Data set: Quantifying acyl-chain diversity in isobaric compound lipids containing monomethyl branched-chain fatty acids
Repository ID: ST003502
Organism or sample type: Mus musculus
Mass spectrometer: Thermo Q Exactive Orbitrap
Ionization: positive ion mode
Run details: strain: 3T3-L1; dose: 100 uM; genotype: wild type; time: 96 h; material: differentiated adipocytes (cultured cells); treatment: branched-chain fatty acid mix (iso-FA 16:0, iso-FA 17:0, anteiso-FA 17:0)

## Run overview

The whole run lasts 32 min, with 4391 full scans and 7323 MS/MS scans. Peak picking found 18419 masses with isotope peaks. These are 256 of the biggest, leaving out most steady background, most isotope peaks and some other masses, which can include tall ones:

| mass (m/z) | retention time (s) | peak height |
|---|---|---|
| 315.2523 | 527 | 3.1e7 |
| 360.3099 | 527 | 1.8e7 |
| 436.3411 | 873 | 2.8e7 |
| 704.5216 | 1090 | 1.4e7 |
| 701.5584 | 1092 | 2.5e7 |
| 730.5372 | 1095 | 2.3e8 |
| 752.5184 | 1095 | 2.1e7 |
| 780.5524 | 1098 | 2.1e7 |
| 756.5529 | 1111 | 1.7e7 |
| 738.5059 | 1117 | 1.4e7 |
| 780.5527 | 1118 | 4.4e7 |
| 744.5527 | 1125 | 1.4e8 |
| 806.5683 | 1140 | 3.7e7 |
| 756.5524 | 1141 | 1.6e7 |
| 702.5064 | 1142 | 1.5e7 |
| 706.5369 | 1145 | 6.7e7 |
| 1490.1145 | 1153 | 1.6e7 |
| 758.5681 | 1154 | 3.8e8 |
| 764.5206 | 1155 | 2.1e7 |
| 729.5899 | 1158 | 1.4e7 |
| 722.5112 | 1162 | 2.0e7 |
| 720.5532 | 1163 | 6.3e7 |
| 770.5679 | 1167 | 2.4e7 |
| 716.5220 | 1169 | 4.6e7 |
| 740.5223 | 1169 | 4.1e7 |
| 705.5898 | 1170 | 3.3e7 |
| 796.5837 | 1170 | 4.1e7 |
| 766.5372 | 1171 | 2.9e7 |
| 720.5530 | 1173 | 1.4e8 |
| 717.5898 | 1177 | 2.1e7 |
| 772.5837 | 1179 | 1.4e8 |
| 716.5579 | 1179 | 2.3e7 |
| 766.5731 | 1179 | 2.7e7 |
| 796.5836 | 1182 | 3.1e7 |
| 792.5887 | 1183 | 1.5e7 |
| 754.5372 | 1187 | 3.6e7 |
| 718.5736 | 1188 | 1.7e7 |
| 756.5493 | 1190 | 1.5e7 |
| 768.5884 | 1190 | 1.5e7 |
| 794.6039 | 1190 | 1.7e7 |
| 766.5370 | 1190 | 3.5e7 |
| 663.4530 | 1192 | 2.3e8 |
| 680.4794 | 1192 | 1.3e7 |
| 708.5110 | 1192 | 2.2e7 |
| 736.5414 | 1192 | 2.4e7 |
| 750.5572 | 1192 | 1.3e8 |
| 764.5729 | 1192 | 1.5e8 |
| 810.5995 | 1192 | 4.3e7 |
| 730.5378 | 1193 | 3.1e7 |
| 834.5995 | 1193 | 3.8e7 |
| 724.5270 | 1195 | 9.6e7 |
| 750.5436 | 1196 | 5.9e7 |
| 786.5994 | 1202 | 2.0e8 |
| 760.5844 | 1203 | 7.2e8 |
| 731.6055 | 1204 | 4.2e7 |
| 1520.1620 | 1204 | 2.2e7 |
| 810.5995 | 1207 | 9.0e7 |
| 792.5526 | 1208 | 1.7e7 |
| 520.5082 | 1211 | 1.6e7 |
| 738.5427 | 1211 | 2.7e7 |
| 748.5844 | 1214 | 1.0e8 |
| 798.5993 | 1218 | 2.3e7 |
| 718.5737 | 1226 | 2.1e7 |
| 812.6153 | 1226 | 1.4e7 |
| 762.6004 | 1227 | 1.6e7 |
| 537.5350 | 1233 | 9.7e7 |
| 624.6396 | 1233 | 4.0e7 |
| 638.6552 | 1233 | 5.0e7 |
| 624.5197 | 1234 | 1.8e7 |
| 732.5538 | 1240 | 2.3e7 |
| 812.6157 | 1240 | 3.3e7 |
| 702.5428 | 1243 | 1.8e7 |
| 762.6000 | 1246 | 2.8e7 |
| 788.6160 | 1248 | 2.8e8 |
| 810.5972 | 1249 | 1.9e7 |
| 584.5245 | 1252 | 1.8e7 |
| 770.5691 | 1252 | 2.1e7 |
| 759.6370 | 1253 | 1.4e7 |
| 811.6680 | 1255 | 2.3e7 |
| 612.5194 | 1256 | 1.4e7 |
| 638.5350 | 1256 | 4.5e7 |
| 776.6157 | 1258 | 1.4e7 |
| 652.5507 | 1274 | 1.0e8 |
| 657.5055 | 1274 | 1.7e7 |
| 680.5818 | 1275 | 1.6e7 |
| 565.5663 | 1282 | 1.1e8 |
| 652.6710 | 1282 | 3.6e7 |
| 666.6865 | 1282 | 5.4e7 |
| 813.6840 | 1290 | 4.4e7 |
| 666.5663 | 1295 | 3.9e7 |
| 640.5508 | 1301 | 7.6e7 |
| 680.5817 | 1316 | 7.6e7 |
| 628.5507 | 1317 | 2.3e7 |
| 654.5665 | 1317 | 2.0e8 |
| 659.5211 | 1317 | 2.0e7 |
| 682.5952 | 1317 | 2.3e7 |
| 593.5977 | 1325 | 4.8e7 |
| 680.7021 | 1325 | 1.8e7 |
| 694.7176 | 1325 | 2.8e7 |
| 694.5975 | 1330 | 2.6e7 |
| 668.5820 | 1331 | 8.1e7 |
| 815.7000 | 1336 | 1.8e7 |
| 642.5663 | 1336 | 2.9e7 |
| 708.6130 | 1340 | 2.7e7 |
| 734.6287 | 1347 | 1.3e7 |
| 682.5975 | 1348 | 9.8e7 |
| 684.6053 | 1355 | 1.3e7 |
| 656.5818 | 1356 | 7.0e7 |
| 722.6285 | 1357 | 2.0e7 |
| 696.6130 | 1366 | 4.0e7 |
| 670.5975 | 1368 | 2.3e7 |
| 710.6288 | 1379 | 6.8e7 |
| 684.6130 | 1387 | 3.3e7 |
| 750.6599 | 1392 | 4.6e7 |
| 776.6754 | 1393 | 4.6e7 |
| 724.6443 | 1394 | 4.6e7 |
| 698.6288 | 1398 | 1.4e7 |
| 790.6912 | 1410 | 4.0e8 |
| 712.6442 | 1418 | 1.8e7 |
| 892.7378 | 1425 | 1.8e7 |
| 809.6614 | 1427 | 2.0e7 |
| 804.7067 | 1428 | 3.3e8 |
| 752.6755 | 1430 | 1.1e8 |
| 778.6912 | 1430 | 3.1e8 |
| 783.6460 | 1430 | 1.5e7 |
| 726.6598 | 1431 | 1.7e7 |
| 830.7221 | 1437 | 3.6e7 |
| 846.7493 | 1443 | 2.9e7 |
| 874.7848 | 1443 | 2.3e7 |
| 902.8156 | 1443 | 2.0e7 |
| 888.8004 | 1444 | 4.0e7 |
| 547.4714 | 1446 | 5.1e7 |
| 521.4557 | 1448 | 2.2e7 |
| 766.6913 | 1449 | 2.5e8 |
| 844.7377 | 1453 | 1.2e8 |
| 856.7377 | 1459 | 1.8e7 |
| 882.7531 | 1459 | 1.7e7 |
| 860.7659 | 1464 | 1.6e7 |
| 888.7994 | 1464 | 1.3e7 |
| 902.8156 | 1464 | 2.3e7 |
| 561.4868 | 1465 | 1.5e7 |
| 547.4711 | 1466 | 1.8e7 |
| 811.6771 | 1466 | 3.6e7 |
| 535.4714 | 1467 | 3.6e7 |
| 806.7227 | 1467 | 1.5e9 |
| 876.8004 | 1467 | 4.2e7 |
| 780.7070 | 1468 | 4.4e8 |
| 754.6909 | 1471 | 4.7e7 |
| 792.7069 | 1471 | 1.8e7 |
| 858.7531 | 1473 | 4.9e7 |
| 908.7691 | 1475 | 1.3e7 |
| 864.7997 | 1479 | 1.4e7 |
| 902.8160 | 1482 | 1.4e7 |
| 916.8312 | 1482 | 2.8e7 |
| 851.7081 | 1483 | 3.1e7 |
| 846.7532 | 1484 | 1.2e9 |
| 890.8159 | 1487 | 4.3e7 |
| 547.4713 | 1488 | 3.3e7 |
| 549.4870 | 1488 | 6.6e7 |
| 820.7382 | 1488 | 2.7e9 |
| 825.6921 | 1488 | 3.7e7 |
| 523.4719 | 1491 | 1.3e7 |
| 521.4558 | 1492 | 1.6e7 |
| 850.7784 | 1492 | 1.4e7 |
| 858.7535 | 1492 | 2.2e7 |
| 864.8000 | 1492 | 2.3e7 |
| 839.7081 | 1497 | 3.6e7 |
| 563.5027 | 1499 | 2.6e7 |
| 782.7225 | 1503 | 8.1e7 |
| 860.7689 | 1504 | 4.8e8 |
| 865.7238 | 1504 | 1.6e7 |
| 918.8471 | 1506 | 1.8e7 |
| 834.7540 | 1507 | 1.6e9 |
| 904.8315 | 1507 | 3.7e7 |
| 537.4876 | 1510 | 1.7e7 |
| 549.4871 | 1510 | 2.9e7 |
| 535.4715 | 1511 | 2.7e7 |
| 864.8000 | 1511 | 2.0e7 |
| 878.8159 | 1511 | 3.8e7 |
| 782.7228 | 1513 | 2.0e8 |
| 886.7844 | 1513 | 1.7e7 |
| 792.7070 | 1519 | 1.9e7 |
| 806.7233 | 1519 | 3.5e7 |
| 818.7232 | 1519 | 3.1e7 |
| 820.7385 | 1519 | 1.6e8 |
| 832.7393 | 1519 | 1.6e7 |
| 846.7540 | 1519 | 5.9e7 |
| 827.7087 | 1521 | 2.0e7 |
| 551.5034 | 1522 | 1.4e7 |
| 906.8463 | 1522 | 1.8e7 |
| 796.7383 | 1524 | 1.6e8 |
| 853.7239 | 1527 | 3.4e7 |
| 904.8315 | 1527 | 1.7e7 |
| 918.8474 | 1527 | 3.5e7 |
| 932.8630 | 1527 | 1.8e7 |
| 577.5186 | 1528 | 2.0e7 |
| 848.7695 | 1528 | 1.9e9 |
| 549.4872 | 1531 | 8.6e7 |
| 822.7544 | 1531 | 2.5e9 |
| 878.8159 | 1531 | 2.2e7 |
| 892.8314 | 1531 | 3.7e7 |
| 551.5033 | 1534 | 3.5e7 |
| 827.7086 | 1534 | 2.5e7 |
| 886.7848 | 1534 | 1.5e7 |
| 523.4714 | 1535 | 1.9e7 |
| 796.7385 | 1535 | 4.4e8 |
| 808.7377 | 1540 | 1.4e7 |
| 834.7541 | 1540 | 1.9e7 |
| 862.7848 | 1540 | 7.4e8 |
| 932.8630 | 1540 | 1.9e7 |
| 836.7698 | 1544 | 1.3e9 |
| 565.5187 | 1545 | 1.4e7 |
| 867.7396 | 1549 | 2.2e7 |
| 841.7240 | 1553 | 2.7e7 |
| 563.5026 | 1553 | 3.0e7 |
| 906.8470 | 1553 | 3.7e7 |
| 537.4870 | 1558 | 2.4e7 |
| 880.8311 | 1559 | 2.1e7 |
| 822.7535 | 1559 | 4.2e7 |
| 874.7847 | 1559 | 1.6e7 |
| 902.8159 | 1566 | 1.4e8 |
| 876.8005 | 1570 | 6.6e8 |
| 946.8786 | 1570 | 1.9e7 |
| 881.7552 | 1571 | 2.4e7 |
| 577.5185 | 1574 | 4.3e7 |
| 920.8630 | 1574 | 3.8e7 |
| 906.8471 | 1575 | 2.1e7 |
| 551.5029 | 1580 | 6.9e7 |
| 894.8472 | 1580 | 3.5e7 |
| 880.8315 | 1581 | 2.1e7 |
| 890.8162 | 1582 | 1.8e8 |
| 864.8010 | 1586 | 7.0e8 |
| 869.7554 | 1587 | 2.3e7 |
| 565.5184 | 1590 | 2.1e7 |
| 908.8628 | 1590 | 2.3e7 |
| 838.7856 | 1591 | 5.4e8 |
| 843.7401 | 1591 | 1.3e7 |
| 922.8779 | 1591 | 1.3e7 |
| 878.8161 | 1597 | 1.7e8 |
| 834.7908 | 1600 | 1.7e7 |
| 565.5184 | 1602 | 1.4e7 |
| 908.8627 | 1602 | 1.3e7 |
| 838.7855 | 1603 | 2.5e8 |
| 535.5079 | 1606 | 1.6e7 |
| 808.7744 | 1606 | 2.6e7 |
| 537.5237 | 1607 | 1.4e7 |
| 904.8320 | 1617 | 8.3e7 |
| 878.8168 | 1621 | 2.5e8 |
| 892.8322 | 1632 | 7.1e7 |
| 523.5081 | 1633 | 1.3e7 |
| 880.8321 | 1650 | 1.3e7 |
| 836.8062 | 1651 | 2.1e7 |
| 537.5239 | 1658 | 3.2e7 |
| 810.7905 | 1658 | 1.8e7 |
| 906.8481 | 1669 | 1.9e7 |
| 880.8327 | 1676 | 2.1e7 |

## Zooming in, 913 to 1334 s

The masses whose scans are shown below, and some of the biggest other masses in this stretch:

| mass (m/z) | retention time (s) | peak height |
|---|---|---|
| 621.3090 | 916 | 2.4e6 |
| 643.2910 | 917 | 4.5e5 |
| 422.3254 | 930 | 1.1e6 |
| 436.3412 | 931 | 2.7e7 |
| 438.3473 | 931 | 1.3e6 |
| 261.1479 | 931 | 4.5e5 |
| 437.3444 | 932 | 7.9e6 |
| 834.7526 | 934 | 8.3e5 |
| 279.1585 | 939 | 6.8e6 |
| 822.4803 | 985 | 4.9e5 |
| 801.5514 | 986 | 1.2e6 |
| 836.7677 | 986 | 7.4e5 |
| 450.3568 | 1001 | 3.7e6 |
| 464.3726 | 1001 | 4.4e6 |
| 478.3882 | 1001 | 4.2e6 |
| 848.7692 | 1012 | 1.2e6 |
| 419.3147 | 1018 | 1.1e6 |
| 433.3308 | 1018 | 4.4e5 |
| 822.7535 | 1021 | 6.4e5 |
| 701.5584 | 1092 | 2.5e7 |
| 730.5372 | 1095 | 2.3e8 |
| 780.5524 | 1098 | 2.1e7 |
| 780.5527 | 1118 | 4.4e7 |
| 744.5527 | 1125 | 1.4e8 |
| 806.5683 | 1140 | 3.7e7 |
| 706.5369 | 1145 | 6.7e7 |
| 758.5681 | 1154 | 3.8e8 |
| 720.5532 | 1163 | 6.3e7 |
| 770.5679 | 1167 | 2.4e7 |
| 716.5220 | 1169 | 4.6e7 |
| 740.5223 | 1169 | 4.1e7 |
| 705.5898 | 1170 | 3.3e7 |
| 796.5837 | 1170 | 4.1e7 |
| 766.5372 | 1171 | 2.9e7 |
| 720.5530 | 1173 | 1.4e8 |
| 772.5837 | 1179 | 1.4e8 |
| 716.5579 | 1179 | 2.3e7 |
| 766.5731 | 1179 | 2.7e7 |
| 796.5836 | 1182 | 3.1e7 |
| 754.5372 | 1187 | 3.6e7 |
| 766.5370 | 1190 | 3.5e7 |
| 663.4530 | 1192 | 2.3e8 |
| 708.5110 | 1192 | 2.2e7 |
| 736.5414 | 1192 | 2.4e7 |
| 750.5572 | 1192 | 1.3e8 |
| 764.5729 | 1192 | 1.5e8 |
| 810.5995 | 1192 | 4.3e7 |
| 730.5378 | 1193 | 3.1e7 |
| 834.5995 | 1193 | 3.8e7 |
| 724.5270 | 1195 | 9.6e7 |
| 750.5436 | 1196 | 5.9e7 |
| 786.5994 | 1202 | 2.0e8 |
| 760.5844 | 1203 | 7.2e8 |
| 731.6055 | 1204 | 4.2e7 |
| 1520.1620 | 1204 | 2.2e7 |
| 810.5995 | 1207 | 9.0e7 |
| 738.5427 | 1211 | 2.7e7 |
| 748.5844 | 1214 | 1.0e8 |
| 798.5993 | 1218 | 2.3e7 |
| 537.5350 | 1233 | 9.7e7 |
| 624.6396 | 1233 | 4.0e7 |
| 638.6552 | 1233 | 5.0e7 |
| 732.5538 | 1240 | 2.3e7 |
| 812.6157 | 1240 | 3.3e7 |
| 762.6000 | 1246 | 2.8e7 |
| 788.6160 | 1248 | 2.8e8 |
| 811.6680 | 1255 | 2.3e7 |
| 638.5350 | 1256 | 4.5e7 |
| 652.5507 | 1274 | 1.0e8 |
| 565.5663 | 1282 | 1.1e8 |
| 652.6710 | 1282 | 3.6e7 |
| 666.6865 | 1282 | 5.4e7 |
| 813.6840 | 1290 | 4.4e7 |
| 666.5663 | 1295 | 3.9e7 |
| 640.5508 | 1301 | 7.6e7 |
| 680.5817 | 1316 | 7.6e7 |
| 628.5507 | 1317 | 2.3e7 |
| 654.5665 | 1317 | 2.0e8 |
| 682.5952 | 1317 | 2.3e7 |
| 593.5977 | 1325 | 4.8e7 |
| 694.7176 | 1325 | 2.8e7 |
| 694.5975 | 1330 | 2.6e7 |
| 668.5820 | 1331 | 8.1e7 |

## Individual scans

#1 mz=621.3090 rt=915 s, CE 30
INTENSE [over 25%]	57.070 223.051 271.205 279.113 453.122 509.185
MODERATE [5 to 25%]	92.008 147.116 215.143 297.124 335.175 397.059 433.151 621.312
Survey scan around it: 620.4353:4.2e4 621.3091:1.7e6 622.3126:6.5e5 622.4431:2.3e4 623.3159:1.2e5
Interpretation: Likely formula C33H50O7P2 ([M+H]+, ion C33H51O7P2+). Confidence 0.92. Likely class: Benzene and substituted derivatives.

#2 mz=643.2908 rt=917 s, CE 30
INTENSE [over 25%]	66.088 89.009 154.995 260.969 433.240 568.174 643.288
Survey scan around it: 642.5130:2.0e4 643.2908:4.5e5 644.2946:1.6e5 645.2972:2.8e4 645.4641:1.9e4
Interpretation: Elutes with scan 1, and the two masses fit one molecule, C33H50O7P2, as [M+H]+ there and [M+Na]+ here. That would make the ion C33H50NaO7P2+.

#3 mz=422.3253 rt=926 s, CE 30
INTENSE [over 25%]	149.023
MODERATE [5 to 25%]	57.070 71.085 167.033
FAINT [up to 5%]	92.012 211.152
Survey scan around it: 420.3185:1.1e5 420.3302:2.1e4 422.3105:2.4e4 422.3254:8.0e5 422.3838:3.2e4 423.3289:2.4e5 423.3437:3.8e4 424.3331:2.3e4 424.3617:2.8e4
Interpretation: Likely formula C25H40O4 ([M+NH4]+, ion C25H44NO4+). Confidence 0.94. Likely class: Benzene and substituted derivatives.

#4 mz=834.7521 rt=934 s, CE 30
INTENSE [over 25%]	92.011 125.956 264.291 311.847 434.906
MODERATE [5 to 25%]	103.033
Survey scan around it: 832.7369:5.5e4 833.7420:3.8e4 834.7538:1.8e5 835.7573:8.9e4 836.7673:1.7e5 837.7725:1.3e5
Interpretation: Tentative composition C52H100NO6+. A better scan would help confirm this. Some main peaks are unassigned, so the spectrum may be mixed.

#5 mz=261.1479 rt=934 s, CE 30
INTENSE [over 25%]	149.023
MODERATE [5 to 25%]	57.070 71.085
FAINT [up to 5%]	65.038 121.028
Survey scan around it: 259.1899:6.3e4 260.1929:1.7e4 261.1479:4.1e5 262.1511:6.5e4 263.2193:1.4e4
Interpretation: The ion is C16H21O3+. Confidence 1.00. Likely class: Benzene and substituted derivatives.

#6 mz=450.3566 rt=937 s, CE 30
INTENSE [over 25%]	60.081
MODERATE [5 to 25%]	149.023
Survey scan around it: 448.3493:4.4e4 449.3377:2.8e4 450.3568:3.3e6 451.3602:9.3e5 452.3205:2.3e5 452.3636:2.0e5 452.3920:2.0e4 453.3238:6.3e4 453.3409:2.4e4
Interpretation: Tentative composition C27H48NO4+. A better scan would help confirm this. Confidence 0.90.

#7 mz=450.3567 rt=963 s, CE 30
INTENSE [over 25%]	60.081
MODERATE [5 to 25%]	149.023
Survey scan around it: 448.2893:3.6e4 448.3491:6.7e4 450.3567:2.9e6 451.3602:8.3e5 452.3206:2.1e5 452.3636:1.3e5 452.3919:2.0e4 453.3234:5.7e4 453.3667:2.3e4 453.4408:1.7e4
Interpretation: The ion is C27H48NO4+. Confidence 0.97.

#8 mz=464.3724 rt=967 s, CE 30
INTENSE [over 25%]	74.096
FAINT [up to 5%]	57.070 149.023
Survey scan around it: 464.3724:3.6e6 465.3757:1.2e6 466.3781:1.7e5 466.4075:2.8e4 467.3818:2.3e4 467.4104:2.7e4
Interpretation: Tentative composition C28H50NO4+. Confidence 0.78.

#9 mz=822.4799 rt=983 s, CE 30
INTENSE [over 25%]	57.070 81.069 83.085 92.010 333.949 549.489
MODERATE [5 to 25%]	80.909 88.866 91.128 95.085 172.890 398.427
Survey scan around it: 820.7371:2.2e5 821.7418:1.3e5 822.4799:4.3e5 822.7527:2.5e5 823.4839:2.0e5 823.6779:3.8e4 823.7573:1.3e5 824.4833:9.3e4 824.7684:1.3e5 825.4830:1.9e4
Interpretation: [M+K]+ of C48H69N3O6; best candidate, uncertain: Irganox 3114, CC(C)(C)c1cc(Cn2c(=O)n(Cc3cc(C(C)(C)C)c(O)c(C(C)(C)C)c3)c(=O)n(Cc3cc(C(C)(C)C)c(O)c(C(C)(C)C)c3)c2=O)cc(C(C)(C)C)c1O. Another ion of the same compound would help confirm this. Confidence 0.68.

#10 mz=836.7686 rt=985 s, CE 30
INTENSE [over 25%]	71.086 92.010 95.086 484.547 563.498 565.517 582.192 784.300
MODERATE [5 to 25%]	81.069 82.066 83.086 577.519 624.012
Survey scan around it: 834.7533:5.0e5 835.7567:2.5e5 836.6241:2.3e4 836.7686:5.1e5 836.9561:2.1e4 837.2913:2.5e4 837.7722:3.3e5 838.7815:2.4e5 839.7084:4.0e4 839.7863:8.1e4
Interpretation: Likely formula C52H98O6 ([M+NH4]+, ion C52H102NO6+). Confidence 1.00. Likely class: Glycerolipids.

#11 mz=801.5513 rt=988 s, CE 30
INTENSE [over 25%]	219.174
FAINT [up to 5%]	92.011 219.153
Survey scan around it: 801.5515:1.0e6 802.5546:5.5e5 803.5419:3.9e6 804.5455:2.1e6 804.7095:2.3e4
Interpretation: Elutes with scan 9, and together they fit one molecule, C48H69N3O6, as [M+K]+ there and [M+NH4]+ here. Tentatively Irganox 3114, CC(C)(C)c1cc(Cn2c(=O)n(Cc3cc(C(C)(C)C)c(O)c(C(C)(C)C)c3)c(=O)n(Cc3cc(C(C)(C)C)c(O)c(C(C)(C)C)c3)c2=O)cc(C(C)(C)C)c1O or a related isomer (C48H69N3O6, [M+NH4]+). Confidence 0.68.
Ranked candidates for C48H69N3O6 [M+NH4]+: 0.48 Irganox 3114, CC(C)(C)c1cc(Cn2c(=O)n(Cc3cc(C(C)(C)C)c(O)c(C(C)(C)C)c3)c(=O)n(Cc3cc(C(C)(C)C)c(O)c(C(C)(C)C)c3)c2=O)cc(C(C)(C)C)c1O; 0.52 other

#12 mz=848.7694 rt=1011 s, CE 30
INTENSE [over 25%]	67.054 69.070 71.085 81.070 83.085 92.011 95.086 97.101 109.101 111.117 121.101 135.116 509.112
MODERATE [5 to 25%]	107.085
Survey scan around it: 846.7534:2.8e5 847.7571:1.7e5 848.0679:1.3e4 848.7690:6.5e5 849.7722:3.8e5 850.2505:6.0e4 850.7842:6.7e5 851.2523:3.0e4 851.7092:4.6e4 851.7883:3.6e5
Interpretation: Likely formula C53H98O6 ([M+NH4]+, ion C53H102NO6+). Confidence 0.96. Likely class: Glycerolipids.

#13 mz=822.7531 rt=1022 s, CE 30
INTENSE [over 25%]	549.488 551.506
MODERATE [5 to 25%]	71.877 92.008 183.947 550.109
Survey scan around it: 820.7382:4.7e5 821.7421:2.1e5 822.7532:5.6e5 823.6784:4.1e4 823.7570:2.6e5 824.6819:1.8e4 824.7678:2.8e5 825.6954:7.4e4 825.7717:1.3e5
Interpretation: The ion is C51H100NO6+.

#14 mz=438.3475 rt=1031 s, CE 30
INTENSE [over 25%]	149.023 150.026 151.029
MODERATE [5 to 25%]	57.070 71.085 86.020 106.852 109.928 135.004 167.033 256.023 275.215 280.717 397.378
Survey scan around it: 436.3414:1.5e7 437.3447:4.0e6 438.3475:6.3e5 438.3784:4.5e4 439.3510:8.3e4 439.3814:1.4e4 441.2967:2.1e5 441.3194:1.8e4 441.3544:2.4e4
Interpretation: Tentative composition C26H46NO4+. The selected precursor is its M+2 isotope peak.

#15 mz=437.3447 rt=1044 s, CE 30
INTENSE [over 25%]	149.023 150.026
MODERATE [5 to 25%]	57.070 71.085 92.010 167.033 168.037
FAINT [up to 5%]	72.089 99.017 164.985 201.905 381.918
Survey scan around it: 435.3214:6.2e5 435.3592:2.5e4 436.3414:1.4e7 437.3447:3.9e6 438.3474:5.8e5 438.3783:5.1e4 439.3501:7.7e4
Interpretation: Likely formula C26H42O4 ([M+NH4]+, ion C26H46NO4+). Confidence 0.87. Likely class: Benzene and substituted derivatives. The selected precursor is its M+1 isotope peak.

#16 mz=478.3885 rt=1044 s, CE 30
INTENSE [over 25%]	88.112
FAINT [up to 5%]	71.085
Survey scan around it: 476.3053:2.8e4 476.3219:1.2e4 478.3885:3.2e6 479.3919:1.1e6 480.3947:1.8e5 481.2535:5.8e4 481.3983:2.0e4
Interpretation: Tentative composition C29H52NO4+. Confidence 0.74.

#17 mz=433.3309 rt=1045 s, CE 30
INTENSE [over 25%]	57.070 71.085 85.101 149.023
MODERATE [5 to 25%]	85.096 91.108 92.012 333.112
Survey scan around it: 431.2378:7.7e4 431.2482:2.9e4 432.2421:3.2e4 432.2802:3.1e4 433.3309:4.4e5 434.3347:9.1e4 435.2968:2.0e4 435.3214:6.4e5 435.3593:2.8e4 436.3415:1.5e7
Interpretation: Likely formula C27H44O4 ([M+H]+, ion C27H45O4+). Confidence 0.91. Likely class: Benzene and substituted derivatives.
Ranked candidates for C27H44O4 [M+H]+: 0.14 CC(C)CCCCCCCOC(=O)c1ccccc1C(=O)OCCCCCCC(C)C; 0.09 2-O-decyl 1-O-nonyl benzene-1,2-dicarboxylate, CCCCCCCCCCOC(=O)c1ccccc1C(=O)OCCCCCCCCC; 0.77 other

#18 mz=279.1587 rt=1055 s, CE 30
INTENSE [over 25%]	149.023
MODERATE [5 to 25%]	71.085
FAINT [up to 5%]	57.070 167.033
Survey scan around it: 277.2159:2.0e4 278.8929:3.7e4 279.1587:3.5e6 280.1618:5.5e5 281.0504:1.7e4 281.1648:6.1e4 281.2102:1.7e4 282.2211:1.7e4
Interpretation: [M+H]+ of C16H22O4; best candidate, uncertain: MEHP, CCCCC(CC)COC(=O)c1ccccc1C(=O)O. Confidence 0.66. Likely class: Benzene and substituted derivatives.
Ranked candidates for C16H22O4 [M+H]+: 0.66 MEHP, CCCCC(CC)COC(=O)c1ccccc1C(=O)O; 0.04 Octyl hydrogen phthalate, CCCCCCCCOC(=O)c1ccccc1C(=O)O; 0.30 other

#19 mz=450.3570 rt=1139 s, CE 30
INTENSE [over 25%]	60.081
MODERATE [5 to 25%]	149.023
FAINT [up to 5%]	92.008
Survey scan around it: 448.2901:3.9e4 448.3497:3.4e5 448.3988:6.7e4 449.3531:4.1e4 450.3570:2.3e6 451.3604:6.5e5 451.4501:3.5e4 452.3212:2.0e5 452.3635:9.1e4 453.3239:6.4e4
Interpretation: The ion is C27H48NO4+. A better scan would help confirm this. Confidence 0.95.

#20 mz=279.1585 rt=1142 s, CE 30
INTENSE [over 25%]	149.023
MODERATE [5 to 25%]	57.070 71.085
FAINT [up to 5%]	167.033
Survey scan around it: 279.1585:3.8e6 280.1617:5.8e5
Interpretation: [M+H]+ of C16H22O4; best candidate, uncertain: MEHP, CCCCC(CC)COC(=O)c1ccccc1C(=O)O. Confidence 0.66. Likely class: Benzene and substituted derivatives.
Ranked candidates for C16H22O4 [M+H]+: 0.66 MEHP, CCCCC(CC)COC(=O)c1ccccc1C(=O)O; 0.04 Octyl hydrogen phthalate, CCCCCCCCOC(=O)c1ccccc1C(=O)O; 0.30 other

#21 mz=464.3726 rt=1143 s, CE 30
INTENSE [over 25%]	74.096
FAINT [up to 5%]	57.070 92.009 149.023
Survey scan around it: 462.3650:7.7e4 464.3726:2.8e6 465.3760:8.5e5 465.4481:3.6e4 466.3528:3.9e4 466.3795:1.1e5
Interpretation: Tentative composition C28H50NO4+. Confidence 0.78.

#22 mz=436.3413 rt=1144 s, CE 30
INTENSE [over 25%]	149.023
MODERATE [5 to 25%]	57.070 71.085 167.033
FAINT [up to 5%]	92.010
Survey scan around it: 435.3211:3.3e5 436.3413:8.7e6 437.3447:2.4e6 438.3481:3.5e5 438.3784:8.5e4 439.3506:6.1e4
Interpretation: Likely formula C26H42O4 ([M+NH4]+, ion C26H46NO4+). Confidence 0.93. Likely class: Benzene and substituted derivatives.
Ranked candidates for C26H42O4 [M+NH4]+: 0.11 Dinonyl phthalate, CCCCCCCCCOC(=O)c1ccccc1C(=O)OCCCCCCCCC; 0.05 Octyl decyl phthalate, CCCCCCCCCCOC(=O)c1ccccc1C(=O)OCCCCCCCC; 0.04 1-O-heptyl 2-O-undecyl benzene-1,2-dicarboxylate, CCCCCCCCCCCOC(=O)c1ccccc1C(=O)OCCCCCCC; 0.03 bis(2-ethylheptyl) benzene-1,2-dicarboxylate, CCCCCC(CC)COC(=O)c1ccccc1C(=O)OCC(CC)CCCCC; 0.77 other

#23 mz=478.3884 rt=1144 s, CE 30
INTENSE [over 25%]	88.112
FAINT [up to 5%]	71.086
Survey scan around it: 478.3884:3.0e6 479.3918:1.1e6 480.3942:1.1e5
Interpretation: Tentative composition C29H52NO4+. Confidence 0.74.

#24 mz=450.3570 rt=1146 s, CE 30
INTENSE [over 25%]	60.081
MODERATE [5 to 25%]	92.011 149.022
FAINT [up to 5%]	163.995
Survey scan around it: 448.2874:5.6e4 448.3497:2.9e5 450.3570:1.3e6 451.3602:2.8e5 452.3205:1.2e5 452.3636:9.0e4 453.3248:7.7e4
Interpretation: Tentative composition C27H48NO4+. A better scan would help confirm this. Confidence 0.86.

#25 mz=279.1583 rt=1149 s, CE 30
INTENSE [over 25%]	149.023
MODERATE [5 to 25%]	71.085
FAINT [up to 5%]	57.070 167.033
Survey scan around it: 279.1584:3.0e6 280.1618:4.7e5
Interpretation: [M+H]+ of C16H22O4; best candidate, uncertain: MEHP, CCCCC(CC)COC(=O)c1ccccc1C(=O)O. Confidence 0.67. Likely class: Benzene and substituted derivatives.
Ranked candidates for C16H22O4 [M+H]+: 0.67 MEHP, CCCCC(CC)COC(=O)c1ccccc1C(=O)O; 0.04 Octyl hydrogen phthalate, CCCCCCCCOC(=O)c1ccccc1C(=O)O; 0.29 other

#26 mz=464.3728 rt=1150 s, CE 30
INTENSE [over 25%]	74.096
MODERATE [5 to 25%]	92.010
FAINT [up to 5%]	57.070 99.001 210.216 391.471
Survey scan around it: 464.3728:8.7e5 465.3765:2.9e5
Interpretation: Tentative composition C28H50NO4+. Confidence 0.67. Likely class: Steroids and steroid derivatives.

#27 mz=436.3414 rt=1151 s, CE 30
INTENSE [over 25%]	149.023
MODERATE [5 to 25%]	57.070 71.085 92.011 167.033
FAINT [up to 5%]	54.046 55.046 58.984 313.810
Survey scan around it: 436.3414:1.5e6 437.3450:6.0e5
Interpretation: Likely formula C26H42O4 ([M+NH4]+, ion C26H46NO4+). Confidence 0.92. Likely class: Benzene and substituted derivatives.
Ranked candidates for C26H42O4 [M+NH4]+: 0.11 Dinonyl phthalate, CCCCCCCCCOC(=O)c1ccccc1C(=O)OCCCCCCCCC; 0.05 Octyl decyl phthalate, CCCCCCCCCCOC(=O)c1ccccc1C(=O)OCCCCCCCC; 0.04 1-O-heptyl 2-O-undecyl benzene-1,2-dicarboxylate, CCCCCCCCCCCOC(=O)c1ccccc1C(=O)OCCCCCCC; 0.03 bis(2-ethylheptyl) benzene-1,2-dicarboxylate, CCCCCC(CC)COC(=O)c1ccccc1C(=O)OCC(CC)CCCCC; 0.77 other

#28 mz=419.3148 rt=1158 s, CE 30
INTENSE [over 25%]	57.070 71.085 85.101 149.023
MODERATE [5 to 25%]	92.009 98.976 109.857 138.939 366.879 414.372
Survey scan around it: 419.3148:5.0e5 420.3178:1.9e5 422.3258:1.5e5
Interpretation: Likely formula C26H42O4 ([M+H]+, ion C26H43O4+). Confidence 0.96. Likely class: Benzene and substituted derivatives.

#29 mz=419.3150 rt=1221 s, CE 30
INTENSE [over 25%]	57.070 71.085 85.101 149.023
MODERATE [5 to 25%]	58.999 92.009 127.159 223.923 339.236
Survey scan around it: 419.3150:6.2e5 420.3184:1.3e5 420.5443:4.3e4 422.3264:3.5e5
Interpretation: The ion is C26H43O4+. Confidence 1.00. Likely class: Benzene and substituted derivatives.

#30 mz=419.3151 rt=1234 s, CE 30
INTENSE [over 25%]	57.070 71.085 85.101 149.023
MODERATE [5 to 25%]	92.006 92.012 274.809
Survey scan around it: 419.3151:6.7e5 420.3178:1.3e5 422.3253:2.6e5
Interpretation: Likely formula C26H42O4 ([M+H]+, ion C26H43O4+). Confidence 0.97. Likely class: Benzene and substituted derivatives.

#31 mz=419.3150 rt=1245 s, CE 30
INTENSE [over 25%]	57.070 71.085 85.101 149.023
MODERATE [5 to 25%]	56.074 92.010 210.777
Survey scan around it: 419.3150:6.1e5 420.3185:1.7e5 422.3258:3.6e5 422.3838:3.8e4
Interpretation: The ion is C26H43O4+. Confidence 1.00. Likely class: Benzene and substituted derivatives.

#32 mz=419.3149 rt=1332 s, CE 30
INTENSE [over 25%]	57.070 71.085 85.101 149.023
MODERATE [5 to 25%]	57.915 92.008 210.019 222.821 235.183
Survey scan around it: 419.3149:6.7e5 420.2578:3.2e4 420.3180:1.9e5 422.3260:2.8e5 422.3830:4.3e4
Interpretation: Likely formula C26H42O4 ([M+H]+, ion C26H43O4+). Confidence 0.97. Likely class: Benzene and substituted derivatives.

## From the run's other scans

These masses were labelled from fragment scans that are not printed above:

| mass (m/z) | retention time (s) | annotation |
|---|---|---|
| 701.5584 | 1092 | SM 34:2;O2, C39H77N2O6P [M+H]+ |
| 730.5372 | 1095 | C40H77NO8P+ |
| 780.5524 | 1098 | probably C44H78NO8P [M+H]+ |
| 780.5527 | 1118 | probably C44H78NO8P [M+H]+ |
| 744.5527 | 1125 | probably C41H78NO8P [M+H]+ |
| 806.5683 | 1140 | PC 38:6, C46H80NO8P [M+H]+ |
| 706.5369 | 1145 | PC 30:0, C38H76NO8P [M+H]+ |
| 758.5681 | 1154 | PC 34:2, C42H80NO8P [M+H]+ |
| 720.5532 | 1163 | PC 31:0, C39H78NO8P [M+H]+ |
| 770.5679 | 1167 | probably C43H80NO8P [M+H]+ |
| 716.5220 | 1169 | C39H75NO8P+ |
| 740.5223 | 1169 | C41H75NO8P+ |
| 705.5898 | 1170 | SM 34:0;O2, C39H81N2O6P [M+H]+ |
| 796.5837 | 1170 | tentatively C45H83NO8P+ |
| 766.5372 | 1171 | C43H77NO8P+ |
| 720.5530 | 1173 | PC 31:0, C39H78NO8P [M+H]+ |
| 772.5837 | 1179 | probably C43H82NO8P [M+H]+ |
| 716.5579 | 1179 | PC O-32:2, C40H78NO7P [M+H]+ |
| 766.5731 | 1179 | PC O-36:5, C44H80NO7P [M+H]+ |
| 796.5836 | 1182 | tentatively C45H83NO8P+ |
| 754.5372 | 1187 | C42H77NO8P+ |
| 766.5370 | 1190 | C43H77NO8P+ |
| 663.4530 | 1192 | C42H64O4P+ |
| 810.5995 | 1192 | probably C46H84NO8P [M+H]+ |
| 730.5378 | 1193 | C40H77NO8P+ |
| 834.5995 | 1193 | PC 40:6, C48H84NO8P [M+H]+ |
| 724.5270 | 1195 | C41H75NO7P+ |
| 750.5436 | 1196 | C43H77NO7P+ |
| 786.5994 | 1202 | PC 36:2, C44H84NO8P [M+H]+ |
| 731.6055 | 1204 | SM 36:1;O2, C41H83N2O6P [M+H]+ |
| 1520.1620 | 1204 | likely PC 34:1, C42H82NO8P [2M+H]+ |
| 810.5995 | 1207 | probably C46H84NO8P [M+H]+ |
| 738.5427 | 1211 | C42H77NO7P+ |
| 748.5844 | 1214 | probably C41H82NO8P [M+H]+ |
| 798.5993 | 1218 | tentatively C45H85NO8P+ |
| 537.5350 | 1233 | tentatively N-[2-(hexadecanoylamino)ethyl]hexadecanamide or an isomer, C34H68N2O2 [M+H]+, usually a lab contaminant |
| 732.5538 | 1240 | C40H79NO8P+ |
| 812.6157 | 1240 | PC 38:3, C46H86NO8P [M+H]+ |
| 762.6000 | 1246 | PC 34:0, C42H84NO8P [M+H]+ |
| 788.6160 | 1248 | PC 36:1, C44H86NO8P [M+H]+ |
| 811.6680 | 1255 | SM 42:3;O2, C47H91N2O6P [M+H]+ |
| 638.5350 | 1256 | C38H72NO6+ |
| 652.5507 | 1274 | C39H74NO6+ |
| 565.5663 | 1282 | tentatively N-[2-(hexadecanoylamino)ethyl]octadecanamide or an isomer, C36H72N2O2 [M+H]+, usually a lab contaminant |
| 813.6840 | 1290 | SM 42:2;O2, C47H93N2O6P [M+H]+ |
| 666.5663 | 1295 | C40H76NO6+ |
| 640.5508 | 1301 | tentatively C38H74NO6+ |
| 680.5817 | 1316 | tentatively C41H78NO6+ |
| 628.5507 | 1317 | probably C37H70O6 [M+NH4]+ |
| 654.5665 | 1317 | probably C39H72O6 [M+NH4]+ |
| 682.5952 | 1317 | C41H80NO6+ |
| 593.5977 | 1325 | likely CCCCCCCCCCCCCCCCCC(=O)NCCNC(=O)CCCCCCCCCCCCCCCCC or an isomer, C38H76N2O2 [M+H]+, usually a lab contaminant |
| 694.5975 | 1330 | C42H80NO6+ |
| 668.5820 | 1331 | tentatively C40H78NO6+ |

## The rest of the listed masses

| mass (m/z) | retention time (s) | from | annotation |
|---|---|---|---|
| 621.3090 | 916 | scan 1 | probably C33H50O7P2 [M+H]+ |
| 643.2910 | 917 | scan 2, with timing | probably [M+Na]+ of the molecule that gives 621.3090 (C33H50O7P2) |
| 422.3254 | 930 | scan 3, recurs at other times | probably C25H40O4 [M+NH4]+ (perhaps background, or a peak's tail) |
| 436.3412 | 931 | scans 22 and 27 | probably C26H42O4 [M+NH4]+ |
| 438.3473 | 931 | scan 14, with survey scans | probably an isotope peak of 436.3412 |
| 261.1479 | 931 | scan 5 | C16H21O3+ |
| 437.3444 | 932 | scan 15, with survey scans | probably an isotope peak of 436.3412 |
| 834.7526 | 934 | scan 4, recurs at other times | tentatively C52H100NO6+ (the spectrum may be mixed) (perhaps background, or a peak's tail) |
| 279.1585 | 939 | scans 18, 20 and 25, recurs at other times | tentatively MEHP, C16H22O4 [M+H]+, usually a lab contaminant (perhaps background, or a peak's tail) |
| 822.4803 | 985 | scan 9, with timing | probably [M+K]+ of the molecule that gives 801.5514 (tentatively Irganox 3114 or an isomer), usually a lab contaminant |
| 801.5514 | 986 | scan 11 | tentatively Irganox 3114 or an isomer, C48H69N3O6 [M+NH4]+, usually a lab contaminant |
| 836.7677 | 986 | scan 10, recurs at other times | probably C52H98O6 [M+NH4]+ (perhaps background, or a peak's tail) |
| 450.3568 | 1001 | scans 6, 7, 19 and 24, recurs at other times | tentatively C27H48NO4+ (perhaps background, or a peak's tail) |
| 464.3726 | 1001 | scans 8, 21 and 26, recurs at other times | tentatively C28H50NO4+ (perhaps background, or a peak's tail) |
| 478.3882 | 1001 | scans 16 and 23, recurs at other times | tentatively C29H52NO4+ (perhaps background, or a peak's tail) |
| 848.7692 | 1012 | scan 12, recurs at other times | probably C53H98O6 [M+NH4]+ (perhaps background, or a peak's tail) |
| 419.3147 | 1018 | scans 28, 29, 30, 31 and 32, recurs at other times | probably C26H42O4 [M+H]+ (perhaps background, or a peak's tail) |
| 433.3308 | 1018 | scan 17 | probably C27H44O4 [M+H]+ |
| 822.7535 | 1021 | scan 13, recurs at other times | probably C51H100NO6+ (perhaps background, or a peak's tail) |
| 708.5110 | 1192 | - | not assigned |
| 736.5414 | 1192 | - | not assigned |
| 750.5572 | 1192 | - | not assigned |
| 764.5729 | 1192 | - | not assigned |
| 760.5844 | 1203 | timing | probably [M+H]+ of the molecule that gives 1520.1620 (likely PC 34:1) |
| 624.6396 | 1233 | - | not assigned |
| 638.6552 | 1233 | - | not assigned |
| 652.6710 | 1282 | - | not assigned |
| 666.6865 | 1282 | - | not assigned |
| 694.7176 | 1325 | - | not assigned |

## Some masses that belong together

- At 916 s, 2 masses probably come from one molecule, C33H50O7P2: 621.3090 [M+H]+ and 643.2910 [M+Na]+.
- At 986 s, 2 masses probably come from one molecule, tentatively Irganox 3114 or an isomer (C48H69N3O6), usually a lab contaminant: 801.5514 [M+NH4]+ and 822.4803 [M+K]+.
- At 1204 s, 2 masses probably come from one molecule, likely PC 34:1 (C42H82NO8P): 1520.1620 [2M+H]+ and 760.5844 [M+H]+.